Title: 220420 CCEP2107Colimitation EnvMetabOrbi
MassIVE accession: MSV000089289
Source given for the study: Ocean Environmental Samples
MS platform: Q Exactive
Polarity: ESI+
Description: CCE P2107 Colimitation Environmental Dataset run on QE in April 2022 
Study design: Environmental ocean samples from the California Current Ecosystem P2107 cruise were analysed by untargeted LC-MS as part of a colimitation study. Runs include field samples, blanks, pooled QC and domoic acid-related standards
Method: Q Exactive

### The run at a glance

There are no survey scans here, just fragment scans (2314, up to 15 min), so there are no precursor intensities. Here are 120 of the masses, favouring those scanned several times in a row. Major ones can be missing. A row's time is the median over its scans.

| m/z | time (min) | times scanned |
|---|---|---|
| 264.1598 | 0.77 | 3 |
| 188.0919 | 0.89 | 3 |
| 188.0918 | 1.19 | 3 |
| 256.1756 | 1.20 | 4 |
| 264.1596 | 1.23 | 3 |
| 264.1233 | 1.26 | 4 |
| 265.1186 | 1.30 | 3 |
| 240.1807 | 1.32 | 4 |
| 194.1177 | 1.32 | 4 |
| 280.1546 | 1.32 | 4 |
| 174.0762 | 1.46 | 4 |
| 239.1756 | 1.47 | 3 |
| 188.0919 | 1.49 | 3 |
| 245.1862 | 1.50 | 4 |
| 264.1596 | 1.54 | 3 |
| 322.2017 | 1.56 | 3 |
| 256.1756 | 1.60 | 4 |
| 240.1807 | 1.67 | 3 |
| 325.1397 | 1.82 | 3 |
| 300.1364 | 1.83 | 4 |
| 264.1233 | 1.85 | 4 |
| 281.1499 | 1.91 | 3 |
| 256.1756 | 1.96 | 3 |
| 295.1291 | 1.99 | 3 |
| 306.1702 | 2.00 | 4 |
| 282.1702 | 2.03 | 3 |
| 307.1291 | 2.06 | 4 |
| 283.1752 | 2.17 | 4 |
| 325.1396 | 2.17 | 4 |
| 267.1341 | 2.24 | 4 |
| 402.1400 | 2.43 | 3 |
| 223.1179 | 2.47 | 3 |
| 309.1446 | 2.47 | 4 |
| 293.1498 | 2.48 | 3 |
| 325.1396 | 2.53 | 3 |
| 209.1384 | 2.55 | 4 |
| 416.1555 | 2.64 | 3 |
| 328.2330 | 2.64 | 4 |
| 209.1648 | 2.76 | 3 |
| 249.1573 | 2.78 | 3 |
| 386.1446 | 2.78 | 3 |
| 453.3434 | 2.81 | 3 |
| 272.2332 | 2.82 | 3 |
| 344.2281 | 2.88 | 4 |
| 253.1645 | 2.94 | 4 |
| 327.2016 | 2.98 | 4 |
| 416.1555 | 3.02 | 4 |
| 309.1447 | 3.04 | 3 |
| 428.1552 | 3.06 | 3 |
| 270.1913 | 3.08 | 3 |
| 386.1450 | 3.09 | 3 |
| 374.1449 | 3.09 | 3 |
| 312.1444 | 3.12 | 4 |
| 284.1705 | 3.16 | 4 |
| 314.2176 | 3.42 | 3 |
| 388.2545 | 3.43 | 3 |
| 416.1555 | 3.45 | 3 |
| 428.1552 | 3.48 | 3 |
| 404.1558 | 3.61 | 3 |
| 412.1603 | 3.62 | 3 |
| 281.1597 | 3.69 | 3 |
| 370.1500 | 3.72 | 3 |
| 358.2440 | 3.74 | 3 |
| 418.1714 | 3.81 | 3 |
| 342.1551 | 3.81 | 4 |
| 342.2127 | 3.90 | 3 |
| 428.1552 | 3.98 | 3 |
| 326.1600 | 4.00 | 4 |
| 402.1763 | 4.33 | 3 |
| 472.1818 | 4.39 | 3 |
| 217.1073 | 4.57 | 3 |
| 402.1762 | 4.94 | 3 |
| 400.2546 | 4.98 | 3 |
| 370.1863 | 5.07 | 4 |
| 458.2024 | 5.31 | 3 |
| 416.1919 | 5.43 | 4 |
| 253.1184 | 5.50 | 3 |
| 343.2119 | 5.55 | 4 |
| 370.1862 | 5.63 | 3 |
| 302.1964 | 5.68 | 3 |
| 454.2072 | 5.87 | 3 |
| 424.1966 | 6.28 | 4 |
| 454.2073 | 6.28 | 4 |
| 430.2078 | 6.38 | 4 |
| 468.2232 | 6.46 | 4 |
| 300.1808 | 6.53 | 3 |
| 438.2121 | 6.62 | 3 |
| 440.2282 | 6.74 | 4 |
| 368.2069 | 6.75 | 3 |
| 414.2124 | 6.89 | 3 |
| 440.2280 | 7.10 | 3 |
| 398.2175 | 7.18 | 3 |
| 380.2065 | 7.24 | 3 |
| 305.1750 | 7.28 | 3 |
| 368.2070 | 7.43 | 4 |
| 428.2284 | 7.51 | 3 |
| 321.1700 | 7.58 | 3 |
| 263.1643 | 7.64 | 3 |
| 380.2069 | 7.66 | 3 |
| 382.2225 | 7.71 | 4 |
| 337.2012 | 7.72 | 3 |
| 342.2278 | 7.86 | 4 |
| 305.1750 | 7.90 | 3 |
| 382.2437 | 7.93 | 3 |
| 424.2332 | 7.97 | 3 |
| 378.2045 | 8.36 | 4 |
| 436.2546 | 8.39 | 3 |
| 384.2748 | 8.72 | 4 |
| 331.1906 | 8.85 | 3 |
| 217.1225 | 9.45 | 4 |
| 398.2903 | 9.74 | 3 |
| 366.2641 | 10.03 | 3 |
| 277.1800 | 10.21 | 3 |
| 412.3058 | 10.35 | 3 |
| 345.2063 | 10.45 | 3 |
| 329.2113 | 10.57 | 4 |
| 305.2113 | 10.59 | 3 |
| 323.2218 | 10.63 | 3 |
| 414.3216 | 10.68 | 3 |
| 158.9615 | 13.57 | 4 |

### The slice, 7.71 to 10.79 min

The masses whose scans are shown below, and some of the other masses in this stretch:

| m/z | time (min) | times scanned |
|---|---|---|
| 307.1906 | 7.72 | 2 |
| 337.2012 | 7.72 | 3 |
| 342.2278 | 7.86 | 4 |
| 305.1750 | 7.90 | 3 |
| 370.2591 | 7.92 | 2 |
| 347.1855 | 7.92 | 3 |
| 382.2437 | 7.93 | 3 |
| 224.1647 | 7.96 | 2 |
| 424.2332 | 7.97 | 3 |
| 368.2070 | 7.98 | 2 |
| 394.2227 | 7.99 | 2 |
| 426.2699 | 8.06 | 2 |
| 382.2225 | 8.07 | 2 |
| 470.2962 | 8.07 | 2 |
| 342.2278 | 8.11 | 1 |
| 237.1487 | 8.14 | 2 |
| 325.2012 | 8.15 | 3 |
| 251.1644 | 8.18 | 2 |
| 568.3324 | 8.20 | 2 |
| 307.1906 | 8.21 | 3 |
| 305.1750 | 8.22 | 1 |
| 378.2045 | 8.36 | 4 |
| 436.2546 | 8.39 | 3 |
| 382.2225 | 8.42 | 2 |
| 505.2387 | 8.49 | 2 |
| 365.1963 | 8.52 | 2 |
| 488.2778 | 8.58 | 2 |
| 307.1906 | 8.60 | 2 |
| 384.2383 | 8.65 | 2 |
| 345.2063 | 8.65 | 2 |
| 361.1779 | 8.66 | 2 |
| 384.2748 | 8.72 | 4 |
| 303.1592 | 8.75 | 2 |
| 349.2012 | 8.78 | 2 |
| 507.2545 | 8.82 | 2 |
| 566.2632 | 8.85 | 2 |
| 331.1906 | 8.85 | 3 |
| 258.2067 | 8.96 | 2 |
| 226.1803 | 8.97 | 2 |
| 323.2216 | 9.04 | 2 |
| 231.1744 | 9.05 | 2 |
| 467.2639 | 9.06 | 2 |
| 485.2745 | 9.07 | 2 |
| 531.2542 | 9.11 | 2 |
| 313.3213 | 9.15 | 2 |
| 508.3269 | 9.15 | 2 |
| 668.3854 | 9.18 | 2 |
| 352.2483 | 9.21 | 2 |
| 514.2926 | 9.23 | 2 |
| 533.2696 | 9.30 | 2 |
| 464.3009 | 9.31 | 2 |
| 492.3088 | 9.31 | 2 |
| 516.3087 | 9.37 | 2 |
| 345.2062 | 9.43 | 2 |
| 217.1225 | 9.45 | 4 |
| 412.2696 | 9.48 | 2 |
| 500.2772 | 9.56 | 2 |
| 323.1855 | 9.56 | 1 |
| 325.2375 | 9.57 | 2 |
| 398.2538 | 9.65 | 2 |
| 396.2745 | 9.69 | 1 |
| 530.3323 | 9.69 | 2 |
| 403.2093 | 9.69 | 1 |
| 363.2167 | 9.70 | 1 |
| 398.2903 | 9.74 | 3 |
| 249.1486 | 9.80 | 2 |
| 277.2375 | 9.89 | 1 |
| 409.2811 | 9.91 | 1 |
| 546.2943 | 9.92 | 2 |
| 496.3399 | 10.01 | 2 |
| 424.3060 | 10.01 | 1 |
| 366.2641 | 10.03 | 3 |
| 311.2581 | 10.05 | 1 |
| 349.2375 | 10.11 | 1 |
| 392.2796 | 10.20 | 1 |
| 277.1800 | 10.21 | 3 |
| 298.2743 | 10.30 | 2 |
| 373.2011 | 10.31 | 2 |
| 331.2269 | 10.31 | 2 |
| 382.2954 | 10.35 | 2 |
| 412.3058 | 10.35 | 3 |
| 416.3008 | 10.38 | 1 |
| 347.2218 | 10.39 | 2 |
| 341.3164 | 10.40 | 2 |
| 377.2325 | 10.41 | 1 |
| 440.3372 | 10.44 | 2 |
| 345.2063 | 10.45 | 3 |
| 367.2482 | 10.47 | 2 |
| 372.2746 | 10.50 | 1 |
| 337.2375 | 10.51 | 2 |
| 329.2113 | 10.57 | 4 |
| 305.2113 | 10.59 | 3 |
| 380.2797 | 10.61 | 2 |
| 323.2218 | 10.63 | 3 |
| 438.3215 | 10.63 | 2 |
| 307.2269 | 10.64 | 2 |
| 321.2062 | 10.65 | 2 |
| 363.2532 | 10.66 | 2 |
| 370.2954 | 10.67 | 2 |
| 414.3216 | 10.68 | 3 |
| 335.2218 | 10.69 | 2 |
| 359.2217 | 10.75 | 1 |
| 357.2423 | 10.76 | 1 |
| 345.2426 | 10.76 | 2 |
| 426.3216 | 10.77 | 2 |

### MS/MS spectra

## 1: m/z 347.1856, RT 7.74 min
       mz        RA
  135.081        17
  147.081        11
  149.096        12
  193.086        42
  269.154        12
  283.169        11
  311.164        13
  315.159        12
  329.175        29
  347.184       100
Composition C20H27O5+; not identified further.
Peak formulas, by exact mass:
347.184 C20H27O5+ (precursor)
329.175 C20H25O4+
315.159 C19H23O4+
311.164 C20H23O3+
283.169 C19H23O2+
269.154 C18H21O2+
193.086 C11H13O3+
149.096 C10H13O+
147.081 C10H11O+
135.081 C9H11O+

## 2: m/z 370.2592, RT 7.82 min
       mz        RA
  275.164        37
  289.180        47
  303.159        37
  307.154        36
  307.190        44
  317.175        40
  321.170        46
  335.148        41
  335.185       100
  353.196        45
C20H36NO5+; most likely C20H32O5 as [M+NH4]+. No structure assigned. Much of the strong signal is not assigned to this ion.

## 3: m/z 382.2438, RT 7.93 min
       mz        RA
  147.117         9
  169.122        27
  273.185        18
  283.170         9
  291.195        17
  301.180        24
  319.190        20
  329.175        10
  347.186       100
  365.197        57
Composition C17H36NO8+; not identified further. This scan alone may not settle the call. Much of the strong signal is not assigned to this ion.

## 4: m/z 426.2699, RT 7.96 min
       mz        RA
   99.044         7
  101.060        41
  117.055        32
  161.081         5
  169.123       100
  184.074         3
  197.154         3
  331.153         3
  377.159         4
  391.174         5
C19H40NO9+; most likely C19H36O9 as [M+NH4]+. No structure assigned.
Peak formulas, by exact mass:
169.123 C10H17O2+
161.081 C7H13O4+
117.055 C5H9O3+
101.060 C5H9O2+
99.044 C5H7O2+

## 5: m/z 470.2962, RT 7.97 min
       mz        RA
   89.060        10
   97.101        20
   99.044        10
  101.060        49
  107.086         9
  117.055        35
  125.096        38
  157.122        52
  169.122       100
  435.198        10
C21H44NO10+; most likely C21H40O10 as [M+NH4]+. No structure assigned. Class: Carboxylic acids and derivatives.
Peak formulas, by exact mass:
169.122 C10H17O2+
157.122 C9H17O2+
125.096 C8H13O+
117.055 C5H9O3+
107.086 C8H11+
101.060 C5H9O2+
99.044 C5H7O2+
97.101 C7H13+
89.060 C4H9O2+

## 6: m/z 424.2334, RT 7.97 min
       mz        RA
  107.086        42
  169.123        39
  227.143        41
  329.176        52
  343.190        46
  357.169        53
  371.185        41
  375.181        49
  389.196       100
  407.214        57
C22H34NO7+; most likely C22H30O7 as [M+NH4]+. No structure assigned.
Peak formulas, by exact mass:
389.196 C22H29O6+
375.181 C21H27O6+
371.185 C22H27O5+
357.169 C21H25O5+
343.190 C21H27O4+
329.176 C20H25O4+
227.143 C16H19O+
169.123 C10H17O2+
107.086 C8H11+

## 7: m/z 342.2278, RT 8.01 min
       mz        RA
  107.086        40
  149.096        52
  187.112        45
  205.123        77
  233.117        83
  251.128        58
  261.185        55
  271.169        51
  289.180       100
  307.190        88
C18H32NO5+; most likely C18H28O5 as [M+NH4]+. No structure assigned.
Peak formulas, by exact mass:
307.190 C18H27O4+
289.180 C18H25O3+
271.169 C18H23O2+
261.185 C17H25O2+
187.112 C13H15O+
149.096 C10H13O+
107.086 C8H11+

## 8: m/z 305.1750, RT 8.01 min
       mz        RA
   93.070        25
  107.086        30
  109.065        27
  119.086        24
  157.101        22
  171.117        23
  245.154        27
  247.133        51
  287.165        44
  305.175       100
Composition C18H25O4+; not identified further.
Peak formulas, by exact mass:
305.175 C18H25O4+ (precursor)
287.165 C18H23O3+
247.133 C15H19O3+
245.154 C16H21O2+
171.117 C13H15+
157.101 C12H13+
119.086 C9H11+
109.065 C7H9O+
107.086 C8H11+
93.070 C7H9+

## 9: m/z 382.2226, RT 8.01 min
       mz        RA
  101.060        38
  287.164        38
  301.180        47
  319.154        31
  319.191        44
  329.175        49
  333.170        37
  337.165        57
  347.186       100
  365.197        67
C20H32NO6+; most likely C20H28O6 as [M+NH4]+. No structure assigned.
Peak formulas, by exact mass:
365.197 C20H29O6+
347.186 C20H27O5+
337.165 C18H25O6+
333.170 C19H25O5+
329.175 C20H25O4+
319.191 C19H27O4+
319.154 C18H23O5+
301.180 C19H25O3+
287.164 C18H23O3+
101.060 C5H9O2+

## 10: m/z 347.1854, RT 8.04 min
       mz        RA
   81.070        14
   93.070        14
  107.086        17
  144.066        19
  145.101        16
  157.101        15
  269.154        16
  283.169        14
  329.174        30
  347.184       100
Composition C20H27O5+; not identified further.
Peak formulas, by exact mass:
347.184 C20H27O5+ (precursor)
329.174 C20H25O4+
283.169 C19H23O2+
269.154 C18H21O2+
157.101 C12H13+
145.101 C11H13+
107.086 C8H11+
93.070 C7H9+
81.070 C6H9+

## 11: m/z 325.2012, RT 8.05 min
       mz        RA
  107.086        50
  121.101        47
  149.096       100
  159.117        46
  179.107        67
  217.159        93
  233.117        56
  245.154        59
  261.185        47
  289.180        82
Composition C18H29O5+; not identified further.
Peak formulas, by exact mass:
289.180 C18H25O3+
261.185 C17H25O2+
245.154 C16H21O2+
217.159 C15H21O+
179.107 C11H15O2+
159.117 C12H15+
149.096 C10H13O+
121.101 C9H13+
107.086 C8H11+

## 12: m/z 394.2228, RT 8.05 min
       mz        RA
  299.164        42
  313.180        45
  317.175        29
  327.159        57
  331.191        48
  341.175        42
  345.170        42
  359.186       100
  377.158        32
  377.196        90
C21H32NO6+; most likely C21H28O6 as [M+NH4]+. No structure assigned.
Peak formulas, by exact mass:
377.196 C21H29O6+
359.186 C21H27O5+
345.170 C20H25O5+
341.175 C21H25O4+
331.191 C20H27O4+
327.159 C20H23O4+
317.175 C19H25O4+
313.180 C20H25O3+
299.164 C19H23O3+

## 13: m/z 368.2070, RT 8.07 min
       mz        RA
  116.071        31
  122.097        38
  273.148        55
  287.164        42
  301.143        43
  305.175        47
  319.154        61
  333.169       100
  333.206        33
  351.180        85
Composition C19H30NO6+; not identified further.
Peak formulas, by exact mass:
351.180 C19H27O6+
333.169 C19H25O5+
319.154 C18H23O5+
305.175 C18H25O4+
301.143 C18H21O4+
287.164 C18H23O3+
273.148 C17H21O3+

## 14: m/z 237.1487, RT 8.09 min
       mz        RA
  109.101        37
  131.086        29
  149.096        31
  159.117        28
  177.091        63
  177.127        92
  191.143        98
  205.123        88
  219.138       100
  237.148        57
C14H21O3+; most likely C14H20O3 as [M+H]+. No structure assigned.
Peak formulas, by exact mass:
237.148 C14H21O3+ (precursor)
219.138 C14H19O2+
205.123 C13H17O2+
191.143 C13H19O+
177.127 C12H17O+
177.091 C11H13O2+
159.117 C12H15+
149.096 C10H13O+
131.086 C10H11+
109.101 C8H13+

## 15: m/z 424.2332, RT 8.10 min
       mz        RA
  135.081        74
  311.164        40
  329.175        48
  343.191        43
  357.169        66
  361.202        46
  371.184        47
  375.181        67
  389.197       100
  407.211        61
C22H34NO7+; most likely C22H30O7 as [M+NH4]+. No structure assigned.
Peak formulas, by exact mass:
389.197 C22H29O6+
375.181 C21H27O6+
361.202 C21H29O5+
357.169 C21H25O5+
343.191 C21H27O4+
329.175 C20H25O4+
311.164 C20H23O3+
135.081 C9H11O+

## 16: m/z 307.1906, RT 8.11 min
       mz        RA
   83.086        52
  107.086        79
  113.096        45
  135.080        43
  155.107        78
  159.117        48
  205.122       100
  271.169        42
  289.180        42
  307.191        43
Composition C18H27O4+; not identified further.
Peak formulas, by exact mass:
307.191 C18H27O4+ (precursor)
289.180 C18H25O3+
271.169 C18H23O2+
205.122 C13H17O2+
159.117 C12H15+
155.107 C9H15O2+
135.080 C9H11O+
113.096 C7H13O+
107.086 C8H11+
83.086 C6H11+

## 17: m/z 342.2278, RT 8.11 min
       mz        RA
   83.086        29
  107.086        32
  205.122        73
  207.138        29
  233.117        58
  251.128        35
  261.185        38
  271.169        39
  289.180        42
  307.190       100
C18H32NO5+; most likely C18H28O5 as [M+NH4]+. No structure assigned.
Peak formulas, by exact mass:
307.190 C18H27O4+
289.180 C18H25O3+
271.169 C18H23O2+
261.185 C17H25O2+
207.138 C13H19O2+
107.086 C8H11+
83.086 C6H11+

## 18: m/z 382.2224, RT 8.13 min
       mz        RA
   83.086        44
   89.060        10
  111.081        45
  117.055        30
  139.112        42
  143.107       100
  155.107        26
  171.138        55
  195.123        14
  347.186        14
C20H32NO6+; most likely C20H28O6 as [M+NH4]+. No structure assigned.
Peak formulas, by exact mass:
347.186 C20H27O5+
195.123 C8H19O5+
171.138 C10H19O2+
155.107 C9H15O2+
143.107 C8H15O2+
139.112 C9H15O+
117.055 C5H9O3+
111.081 C7H11O+
89.060 C4H9O2+
83.086 C6H11+

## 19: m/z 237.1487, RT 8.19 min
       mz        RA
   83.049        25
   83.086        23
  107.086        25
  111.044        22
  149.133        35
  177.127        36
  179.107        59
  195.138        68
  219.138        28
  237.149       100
C14H21O3+; most likely C14H20O3 as [M+H]+. No structure assigned.
Peak formulas, by exact mass:
237.149 C14H21O3+ (precursor)
219.138 C14H19O2+
195.138 C12H19O2+
179.107 C11H15O2+
177.127 C12H17O+
149.133 C11H17+
111.044 C6H7O2+
107.086 C8H11+
83.086 C6H11+
83.049 C5H7O+

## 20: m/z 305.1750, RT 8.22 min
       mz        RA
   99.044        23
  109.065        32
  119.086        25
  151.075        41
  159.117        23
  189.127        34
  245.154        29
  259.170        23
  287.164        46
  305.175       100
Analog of parthenolide (C=C1C(=O)OC2C1CCC(C)=CCCC1(C)OC21); mass difference +56.0262, +C3H4O. Formula C18H24O4, [M+H]+. The formula is firmer than the structure.
Peak formulas, by exact mass:
305.175 C18H25O4+ (precursor)
287.164 C18H23O3+
259.170 C17H23O2+
245.154 C16H21O2+
189.127 C13H17O+
159.117 C12H15+
151.075 C9H11O2+
119.086 C9H11+
109.065 C7H9O+

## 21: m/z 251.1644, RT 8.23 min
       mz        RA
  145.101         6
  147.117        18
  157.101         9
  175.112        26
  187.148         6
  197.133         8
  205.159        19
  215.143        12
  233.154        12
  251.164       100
C15H23O3+; most likely C15H22O3 as [M+H]+. No structure assigned.
Peak formulas, by exact mass:
251.164 C15H23O3+ (precursor)
233.154 C15H21O2+
215.143 C15H19O+
205.159 C14H21O+
197.133 C15H17+
187.148 C14H19+
175.112 C12H15O+
157.101 C12H13+
147.117 C11H15+
145.101 C11H13+

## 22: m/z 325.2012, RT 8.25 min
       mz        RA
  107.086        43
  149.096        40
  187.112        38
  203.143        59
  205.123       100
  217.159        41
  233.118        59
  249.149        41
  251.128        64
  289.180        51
Composition C18H29O5+; not identified further.
Peak formulas, by exact mass:
289.180 C18H25O3+
251.128 C14H19O4+
249.149 C15H21O3+
217.159 C15H21O+
205.123 C13H17O2+
203.143 C14H19O+
149.096 C10H13O+
107.086 C8H11+

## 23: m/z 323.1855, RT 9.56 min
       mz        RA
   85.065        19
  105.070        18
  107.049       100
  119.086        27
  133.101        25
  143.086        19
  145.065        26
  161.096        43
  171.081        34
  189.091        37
C18H27O5+; most likely C18H26O5 as [M+H]+. No structure assigned.
Chance of each structure for C18H26O5 [M+H]+:
0.11 COC(=O)CCCC=CCC1=CC(OC2CCCCO2)CC1=O
0.89 none of these
Peak formulas, by exact mass:
189.091 C12H13O2+
171.081 C12H11O+
161.096 C11H13O+
145.065 C10H9O+
143.086 C11H11+
133.101 C10H13+
119.086 C9H11+
107.049 C7H7O+
105.070 C8H9+
85.065 C5H9O+

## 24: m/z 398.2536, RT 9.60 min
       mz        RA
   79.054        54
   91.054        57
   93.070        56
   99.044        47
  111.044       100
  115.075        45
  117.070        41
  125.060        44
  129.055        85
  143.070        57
C21H36NO6+; most likely C21H32O6 as [M+NH4]+. No structure assigned.
Peak formulas, by exact mass:
143.070 C7H11O3+
129.055 C6H9O3+
125.060 C7H9O2+
117.070 C9H9+
115.075 C6H11O2+
111.044 C6H7O2+
99.044 C5H7O2+
93.070 C7H9+
91.054 C7H7+
79.054 C6H7+

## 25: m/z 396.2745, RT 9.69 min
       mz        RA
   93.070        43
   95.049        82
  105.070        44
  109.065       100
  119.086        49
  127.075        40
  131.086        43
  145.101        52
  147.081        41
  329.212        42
C22H38NO5+; most likely C22H34O5 as [M+NH4]+. No structure assigned.
Peak formulas, by exact mass:
329.212 C21H29O3+
147.081 C10H11O+
145.101 C11H13+
131.086 C10H11+
127.075 C7H11O2+
119.086 C9H11+
109.065 C7H9O+
105.070 C8H9+
95.049 C6H7O+
93.070 C7H9+

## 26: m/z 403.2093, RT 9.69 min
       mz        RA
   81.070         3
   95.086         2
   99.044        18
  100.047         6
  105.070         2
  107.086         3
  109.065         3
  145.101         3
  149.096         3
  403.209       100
Comes out with scan 24, and the two masses fit one molecule, C21H32O6, as [M+NH4]+ there and [M+Na]+ here. The ion is then C21H32NaO6+.
Peak formulas, by exact mass:
403.209 C21H32NaO6+ (precursor)
149.096 C10H13O+
145.101 C11H13+
109.065 C7H9O+
107.086 C8H11+
105.070 C8H9+
99.044 C5H7O2+
95.086 C7H11+
81.070 C6H9+

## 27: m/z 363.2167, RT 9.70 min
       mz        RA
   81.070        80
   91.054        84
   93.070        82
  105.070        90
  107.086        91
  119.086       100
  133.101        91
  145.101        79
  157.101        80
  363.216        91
Composition C21H31O5+; not identified further.
Peak formulas, by exact mass:
363.216 C21H31O5+ (precursor)
157.101 C12H13+
145.101 C11H13+
133.101 C10H13+
119.086 C9H11+
107.086 C8H11+
105.070 C8H9+
93.070 C7H9+
91.054 C7H7+
81.070 C6H9+

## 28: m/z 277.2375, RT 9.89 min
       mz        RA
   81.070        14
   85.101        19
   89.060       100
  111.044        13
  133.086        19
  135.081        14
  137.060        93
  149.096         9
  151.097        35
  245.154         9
C15H33O4+; most likely C15H32O4 as [M+H]+. No structure assigned.
Chance of each structure for C15H32O4 [M+H]+:
0.44 2-[2-(2-nonoxyethoxy)ethoxy]ethanol, CCCCCCCCCOCCOCCOCCO
0.56 none of these
Peak formulas, by exact mass:
151.097 C6H15O4+
85.101 C6H13+
81.070 C6H9+

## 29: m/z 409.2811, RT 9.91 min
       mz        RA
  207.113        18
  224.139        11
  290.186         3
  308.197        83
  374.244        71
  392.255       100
Ion formula probably C21H37N4O4+.
Peak formulas, by exact mass:
392.255 C21H34N3O4+
374.244 C21H32N3O3+
308.197 C16H26N3O3+
224.139 C11H18N3O2+
207.113 C11H15N2O2+

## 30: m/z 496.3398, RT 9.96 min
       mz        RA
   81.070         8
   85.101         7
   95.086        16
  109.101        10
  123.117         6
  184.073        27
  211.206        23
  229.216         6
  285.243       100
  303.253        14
Composition C24H51NO7P+; not identified further. Class: Glycerophospholipids.
Peak formulas, by exact mass:
303.253 C17H35O4+
285.243 C17H33O3+
229.216 C14H29O2+
211.206 C14H27O+
184.073 C5H15NO4P+
123.117 C9H15+
109.101 C8H13+
95.086 C7H11+
85.101 C6H13+
81.070 C6H9+

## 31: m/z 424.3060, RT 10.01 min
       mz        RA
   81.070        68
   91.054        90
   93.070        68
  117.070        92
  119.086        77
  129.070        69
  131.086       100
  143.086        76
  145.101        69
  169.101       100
C24H42NO5+; most likely C24H38O5 as [M+NH4]+. No structure assigned.
Peak formulas, by exact mass:
169.101 C13H13+
145.101 C11H13+
143.086 C11H11+
131.086 C10H11+
129.070 C10H9+
119.086 C9H11+
117.070 C9H9+
93.070 C7H9+
91.054 C7H7+
81.070 C6H9+

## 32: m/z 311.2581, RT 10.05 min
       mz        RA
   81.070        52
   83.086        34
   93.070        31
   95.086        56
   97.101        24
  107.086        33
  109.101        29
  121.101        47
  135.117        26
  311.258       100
Composition C19H35O3+; not identified further.
Peak formulas, by exact mass:
311.258 C19H35O3+ (precursor)
135.117 C10H15+
121.101 C9H13+
109.101 C8H13+
107.086 C8H11+
97.101 C7H13+
95.086 C7H11+
93.070 C7H9+
83.086 C6H11+
81.070 C6H9+

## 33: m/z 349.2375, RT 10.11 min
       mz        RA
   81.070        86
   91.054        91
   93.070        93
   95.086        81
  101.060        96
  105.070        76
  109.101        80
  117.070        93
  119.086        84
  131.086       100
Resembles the [M+H-H2O]+ spectrum of FA 20:4;O (m/z 303.2319); the precursor differs by +CH2O2. That gives C21H33O4+. Treat the relationship as a lead only.
Peak formulas, by exact mass:
131.086 C10H11+
119.086 C9H11+
117.070 C9H9+
109.101 C8H13+
105.070 C8H9+
101.060 C5H9O2+
95.086 C7H11+
93.070 C7H9+
91.054 C7H7+
81.070 C6H9+

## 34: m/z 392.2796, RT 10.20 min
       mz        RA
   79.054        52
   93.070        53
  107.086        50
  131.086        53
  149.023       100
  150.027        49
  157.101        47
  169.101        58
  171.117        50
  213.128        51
C23H38NO4+; most likely C23H34O4 as [M+NH4]+. No structure assigned.
Peak formulas, by exact mass:
213.128 C15H17O+
171.117 C13H15+
169.101 C13H13+
157.101 C12H13+
149.023 C8H5O3+
131.086 C10H11+
107.086 C8H11+
93.070 C7H9+
79.054 C6H7+

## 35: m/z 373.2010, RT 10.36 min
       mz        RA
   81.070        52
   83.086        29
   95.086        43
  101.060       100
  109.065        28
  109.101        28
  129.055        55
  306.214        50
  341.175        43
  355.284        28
Composition C22H29O5+; not identified further.
Peak formulas, by exact mass:
341.175 C21H25O4+
129.055 C6H9O3+
109.101 C8H13+
109.065 C7H9O+
101.060 C5H9O2+
95.086 C7H11+
83.086 C6H11+
81.070 C6H9+

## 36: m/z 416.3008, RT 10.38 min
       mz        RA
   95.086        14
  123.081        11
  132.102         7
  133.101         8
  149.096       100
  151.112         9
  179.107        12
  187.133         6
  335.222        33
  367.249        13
C22H42NO6+; most likely C22H38O6 as [M+NH4]+. No structure assigned.
Peak formulas, by exact mass:
367.249 C21H35O5+
335.222 C20H31O4+
187.133 C10H19O3+
179.107 C11H15O2+
151.112 C10H15O+
149.096 C10H13O+
133.101 C10H13+
123.081 C8H11O+
95.086 C7H11+

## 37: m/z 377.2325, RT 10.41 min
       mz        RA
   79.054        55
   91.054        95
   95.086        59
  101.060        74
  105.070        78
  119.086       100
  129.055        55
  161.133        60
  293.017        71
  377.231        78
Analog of 7-hydroxy-1,4a-dimethyl-9-oxo-7-propan-2-yl-2,3,4,4b,5,6,10,10a-octahydrophenanthrene-1-carboxylic acid (CC(C)C1(O)C=C2C(=O)CC3C(C)(C(=O)O)CCCC3(C)C2CC1); mass difference +42.0106, +C2H2O. Ion C22H33O5+, neutral C22H32O5. Treat the relationship as a lead only.
Peak formulas, by exact mass:
377.231 C22H33O5+ (precursor)
119.086 C9H11+
105.070 C8H9+
101.060 C5H9O2+
95.086 C7H11+
91.054 C7H7+
79.054 C6H7+

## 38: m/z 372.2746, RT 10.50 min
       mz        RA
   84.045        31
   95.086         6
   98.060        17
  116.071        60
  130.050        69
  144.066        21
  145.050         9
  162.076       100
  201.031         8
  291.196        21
C20H38NO5+; most likely C20H37NO5 as [M+H]+. No structure assigned. Class: Carboxylic acids and derivatives.
Peak formulas, by exact mass:
291.196 C18H27O3+
162.076 C6H12NO4+
145.050 C6H9O4+
144.066 C6H10NO3+
130.050 C5H8NO3+
116.071 C5H10NO2+
98.060 C5H8NO+
95.086 C7H11+
84.045 C4H6NO+

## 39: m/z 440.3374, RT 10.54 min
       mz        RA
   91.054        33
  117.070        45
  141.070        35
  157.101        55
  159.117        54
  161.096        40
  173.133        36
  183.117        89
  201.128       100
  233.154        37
Ion formula probably C25H46NO5+.
Peak formulas, by exact mass:
233.154 C15H21O2+
201.128 C14H17O+
183.117 C14H15+
173.133 C13H17+
161.096 C11H13O+
159.117 C12H15+
157.101 C12H13+
141.070 C11H9+
117.070 C9H9+
91.054 C7H7+

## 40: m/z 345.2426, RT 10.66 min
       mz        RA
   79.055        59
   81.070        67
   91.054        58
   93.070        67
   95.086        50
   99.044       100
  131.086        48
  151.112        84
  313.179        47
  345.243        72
Composition C22H33O3+; not identified further.
Peak formulas, by exact mass:
345.243 C22H33O3+ (precursor)
151.112 C10H15O+
131.086 C10H11+
99.044 C5H7O2+
95.086 C7H11+
93.070 C7H9+
91.054 C7H7+
81.070 C6H9+
79.055 C6H7+

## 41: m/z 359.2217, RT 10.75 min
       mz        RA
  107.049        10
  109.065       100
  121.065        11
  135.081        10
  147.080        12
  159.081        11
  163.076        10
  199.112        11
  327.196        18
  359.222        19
Composition C22H31O4+; not identified further.
Peak formulas, by exact mass:
359.222 C22H31O4+ (precursor)
327.196 C21H27O3+
199.112 C14H15O+
163.076 C10H11O2+
159.081 C11H11O+
147.080 C10H11O+
135.081 C9H11O+
121.065 C8H9O+
109.065 C7H9O+
107.049 C7H7O+

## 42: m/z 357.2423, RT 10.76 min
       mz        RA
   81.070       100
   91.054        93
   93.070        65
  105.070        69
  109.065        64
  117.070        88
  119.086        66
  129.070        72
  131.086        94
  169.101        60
Composition C23H33O3+; not identified further.
Peak formulas, by exact mass:
169.101 C13H13+
131.086 C10H11+
129.070 C10H9+
119.086 C9H11+
117.070 C9H9+
109.065 C7H9O+
105.070 C8H9+
93.070 C7H9+
91.054 C7H7+
81.070 C6H9+

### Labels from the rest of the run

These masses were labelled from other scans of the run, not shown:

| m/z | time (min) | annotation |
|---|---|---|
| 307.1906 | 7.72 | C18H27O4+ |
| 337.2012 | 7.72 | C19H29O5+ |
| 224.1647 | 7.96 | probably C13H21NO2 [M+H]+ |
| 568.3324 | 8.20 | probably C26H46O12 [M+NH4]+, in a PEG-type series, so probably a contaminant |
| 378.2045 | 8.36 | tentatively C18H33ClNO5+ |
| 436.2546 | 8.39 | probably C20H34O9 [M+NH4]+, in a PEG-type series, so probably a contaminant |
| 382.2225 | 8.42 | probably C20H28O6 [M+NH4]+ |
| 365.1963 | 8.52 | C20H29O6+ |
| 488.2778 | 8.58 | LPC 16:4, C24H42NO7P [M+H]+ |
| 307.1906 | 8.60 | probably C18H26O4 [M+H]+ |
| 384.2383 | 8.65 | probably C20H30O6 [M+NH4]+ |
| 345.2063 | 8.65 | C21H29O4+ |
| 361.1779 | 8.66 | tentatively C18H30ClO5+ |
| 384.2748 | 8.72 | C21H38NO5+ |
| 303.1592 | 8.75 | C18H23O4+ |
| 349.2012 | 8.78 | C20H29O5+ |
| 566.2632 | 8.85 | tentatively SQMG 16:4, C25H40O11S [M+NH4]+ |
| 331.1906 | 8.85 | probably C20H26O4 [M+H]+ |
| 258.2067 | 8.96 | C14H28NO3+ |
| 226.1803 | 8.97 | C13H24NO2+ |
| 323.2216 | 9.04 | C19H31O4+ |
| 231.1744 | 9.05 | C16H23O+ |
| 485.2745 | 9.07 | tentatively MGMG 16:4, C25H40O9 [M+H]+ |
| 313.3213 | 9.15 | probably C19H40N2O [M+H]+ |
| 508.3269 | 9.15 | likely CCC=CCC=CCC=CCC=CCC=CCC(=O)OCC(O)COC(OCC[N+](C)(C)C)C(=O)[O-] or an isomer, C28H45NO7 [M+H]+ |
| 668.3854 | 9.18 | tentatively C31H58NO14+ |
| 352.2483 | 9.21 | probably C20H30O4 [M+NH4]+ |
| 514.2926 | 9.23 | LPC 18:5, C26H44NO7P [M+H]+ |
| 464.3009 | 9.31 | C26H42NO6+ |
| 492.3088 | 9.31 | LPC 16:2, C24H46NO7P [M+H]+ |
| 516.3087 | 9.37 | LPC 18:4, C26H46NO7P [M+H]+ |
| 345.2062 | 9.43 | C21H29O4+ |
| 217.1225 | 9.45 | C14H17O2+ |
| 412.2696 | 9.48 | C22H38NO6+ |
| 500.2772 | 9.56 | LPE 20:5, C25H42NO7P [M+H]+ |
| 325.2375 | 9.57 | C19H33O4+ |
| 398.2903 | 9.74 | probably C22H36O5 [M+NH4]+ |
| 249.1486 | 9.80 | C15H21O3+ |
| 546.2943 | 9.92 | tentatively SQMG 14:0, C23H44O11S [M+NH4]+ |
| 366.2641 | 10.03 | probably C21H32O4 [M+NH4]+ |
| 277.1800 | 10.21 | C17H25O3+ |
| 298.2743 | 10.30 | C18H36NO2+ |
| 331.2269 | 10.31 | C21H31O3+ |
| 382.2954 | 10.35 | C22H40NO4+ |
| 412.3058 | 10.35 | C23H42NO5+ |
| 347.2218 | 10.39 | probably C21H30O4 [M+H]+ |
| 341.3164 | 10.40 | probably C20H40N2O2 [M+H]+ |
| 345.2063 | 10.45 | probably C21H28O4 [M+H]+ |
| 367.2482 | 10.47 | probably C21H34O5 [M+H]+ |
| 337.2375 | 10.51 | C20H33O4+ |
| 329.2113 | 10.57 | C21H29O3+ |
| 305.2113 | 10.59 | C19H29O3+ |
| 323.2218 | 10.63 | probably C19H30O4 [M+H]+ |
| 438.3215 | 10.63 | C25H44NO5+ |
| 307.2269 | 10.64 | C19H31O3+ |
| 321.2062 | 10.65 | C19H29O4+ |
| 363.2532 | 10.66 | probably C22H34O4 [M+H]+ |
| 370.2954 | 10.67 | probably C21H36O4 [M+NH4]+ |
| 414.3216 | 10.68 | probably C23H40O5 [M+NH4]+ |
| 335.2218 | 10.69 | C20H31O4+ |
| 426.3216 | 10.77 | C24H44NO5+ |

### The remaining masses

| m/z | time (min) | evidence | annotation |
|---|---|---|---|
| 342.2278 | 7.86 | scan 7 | probably C18H28O5 [M+NH4]+ |
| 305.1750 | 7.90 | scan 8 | C18H25O4+ |
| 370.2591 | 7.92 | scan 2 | probably C20H32O5 [M+NH4]+ (the spectrum may be mixed) |
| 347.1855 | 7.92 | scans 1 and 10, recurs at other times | C20H27O5+ (perhaps background, or a peak's tail) |
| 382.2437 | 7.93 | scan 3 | probably C17H36NO8+ (the spectrum may be mixed) |
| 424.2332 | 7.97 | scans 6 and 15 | probably C22H30O7 [M+NH4]+ |
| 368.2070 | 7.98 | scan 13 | C19H30NO6+ |
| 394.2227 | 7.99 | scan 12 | probably C21H28O6 [M+NH4]+ |
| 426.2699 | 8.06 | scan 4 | probably C19H36O9 [M+NH4]+ |
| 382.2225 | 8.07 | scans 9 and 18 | probably C20H28O6 [M+NH4]+ |
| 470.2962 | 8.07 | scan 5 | probably C21H40O10 [M+NH4]+ |
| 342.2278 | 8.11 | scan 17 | probably C18H28O5 [M+NH4]+ |
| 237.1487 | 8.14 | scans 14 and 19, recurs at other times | probably C14H20O3 [M+H]+ (perhaps background, or a peak's tail) |
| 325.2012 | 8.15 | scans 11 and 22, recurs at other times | C18H29O5+ (perhaps background, or a peak's tail) |
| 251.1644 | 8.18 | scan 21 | probably C15H22O3 [M+H]+ |
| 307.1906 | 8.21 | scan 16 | C18H27O4+ |
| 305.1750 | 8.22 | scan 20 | probably C18H24O4 [M+H]+ |
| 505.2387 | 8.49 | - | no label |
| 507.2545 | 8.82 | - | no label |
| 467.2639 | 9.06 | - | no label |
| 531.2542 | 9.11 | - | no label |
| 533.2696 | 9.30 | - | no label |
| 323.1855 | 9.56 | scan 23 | probably C18H26O5 [M+H]+ |
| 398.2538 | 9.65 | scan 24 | probably C21H32O6 [M+NH4]+ |
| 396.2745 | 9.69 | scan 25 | probably C22H34O5 [M+NH4]+ |
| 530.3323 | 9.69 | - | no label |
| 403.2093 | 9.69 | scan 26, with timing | probably [M+Na]+ of the molecule that gives 398.2538 (C21H32O6) |
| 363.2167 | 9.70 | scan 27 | C21H31O5+ |
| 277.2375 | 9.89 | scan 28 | probably C15H32O4 [M+H]+ |
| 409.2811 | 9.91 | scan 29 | tentatively C21H37N4O4+ |
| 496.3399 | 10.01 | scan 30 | C24H51NO7P+ |
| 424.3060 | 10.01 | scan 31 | probably C24H38O5 [M+NH4]+ |
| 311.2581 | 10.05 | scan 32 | C19H35O3+ |
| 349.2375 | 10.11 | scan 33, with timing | probably [M+H]+ of the molecule that gives 366.2641 (C21H32O4) |
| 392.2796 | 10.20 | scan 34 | probably C23H34O4 [M+NH4]+ |
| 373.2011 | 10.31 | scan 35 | C22H29O5+ |
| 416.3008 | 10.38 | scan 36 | probably C22H38O6 [M+NH4]+ |
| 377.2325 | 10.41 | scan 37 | C22H33O5+ |
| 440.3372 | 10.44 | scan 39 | tentatively C25H46NO5+ |
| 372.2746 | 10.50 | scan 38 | probably C20H37NO5 [M+H]+ |
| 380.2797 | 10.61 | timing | probably [M+NH4]+ of the molecule that gives 363.2532 (C22H34O4) |
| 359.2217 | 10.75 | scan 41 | C22H31O4+ |
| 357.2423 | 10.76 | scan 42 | C23H33O3+ |
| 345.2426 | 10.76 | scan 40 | C22H33O3+ |

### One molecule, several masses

- At 9.65 min, 2 masses probably come from one molecule, C21H32O6: 398.2538 [M+NH4]+ and 403.2093 [M+Na]+.
- At 10.03 min, 2 masses probably come from one molecule, C21H32O4: 366.2641 [M+NH4]+ and 349.2375 [M+H]+.
- At 10.66 min, 2 masses probably come from one molecule, C22H34O4: 363.2532 [M+H]+ and 380.2797 [M+NH4]+.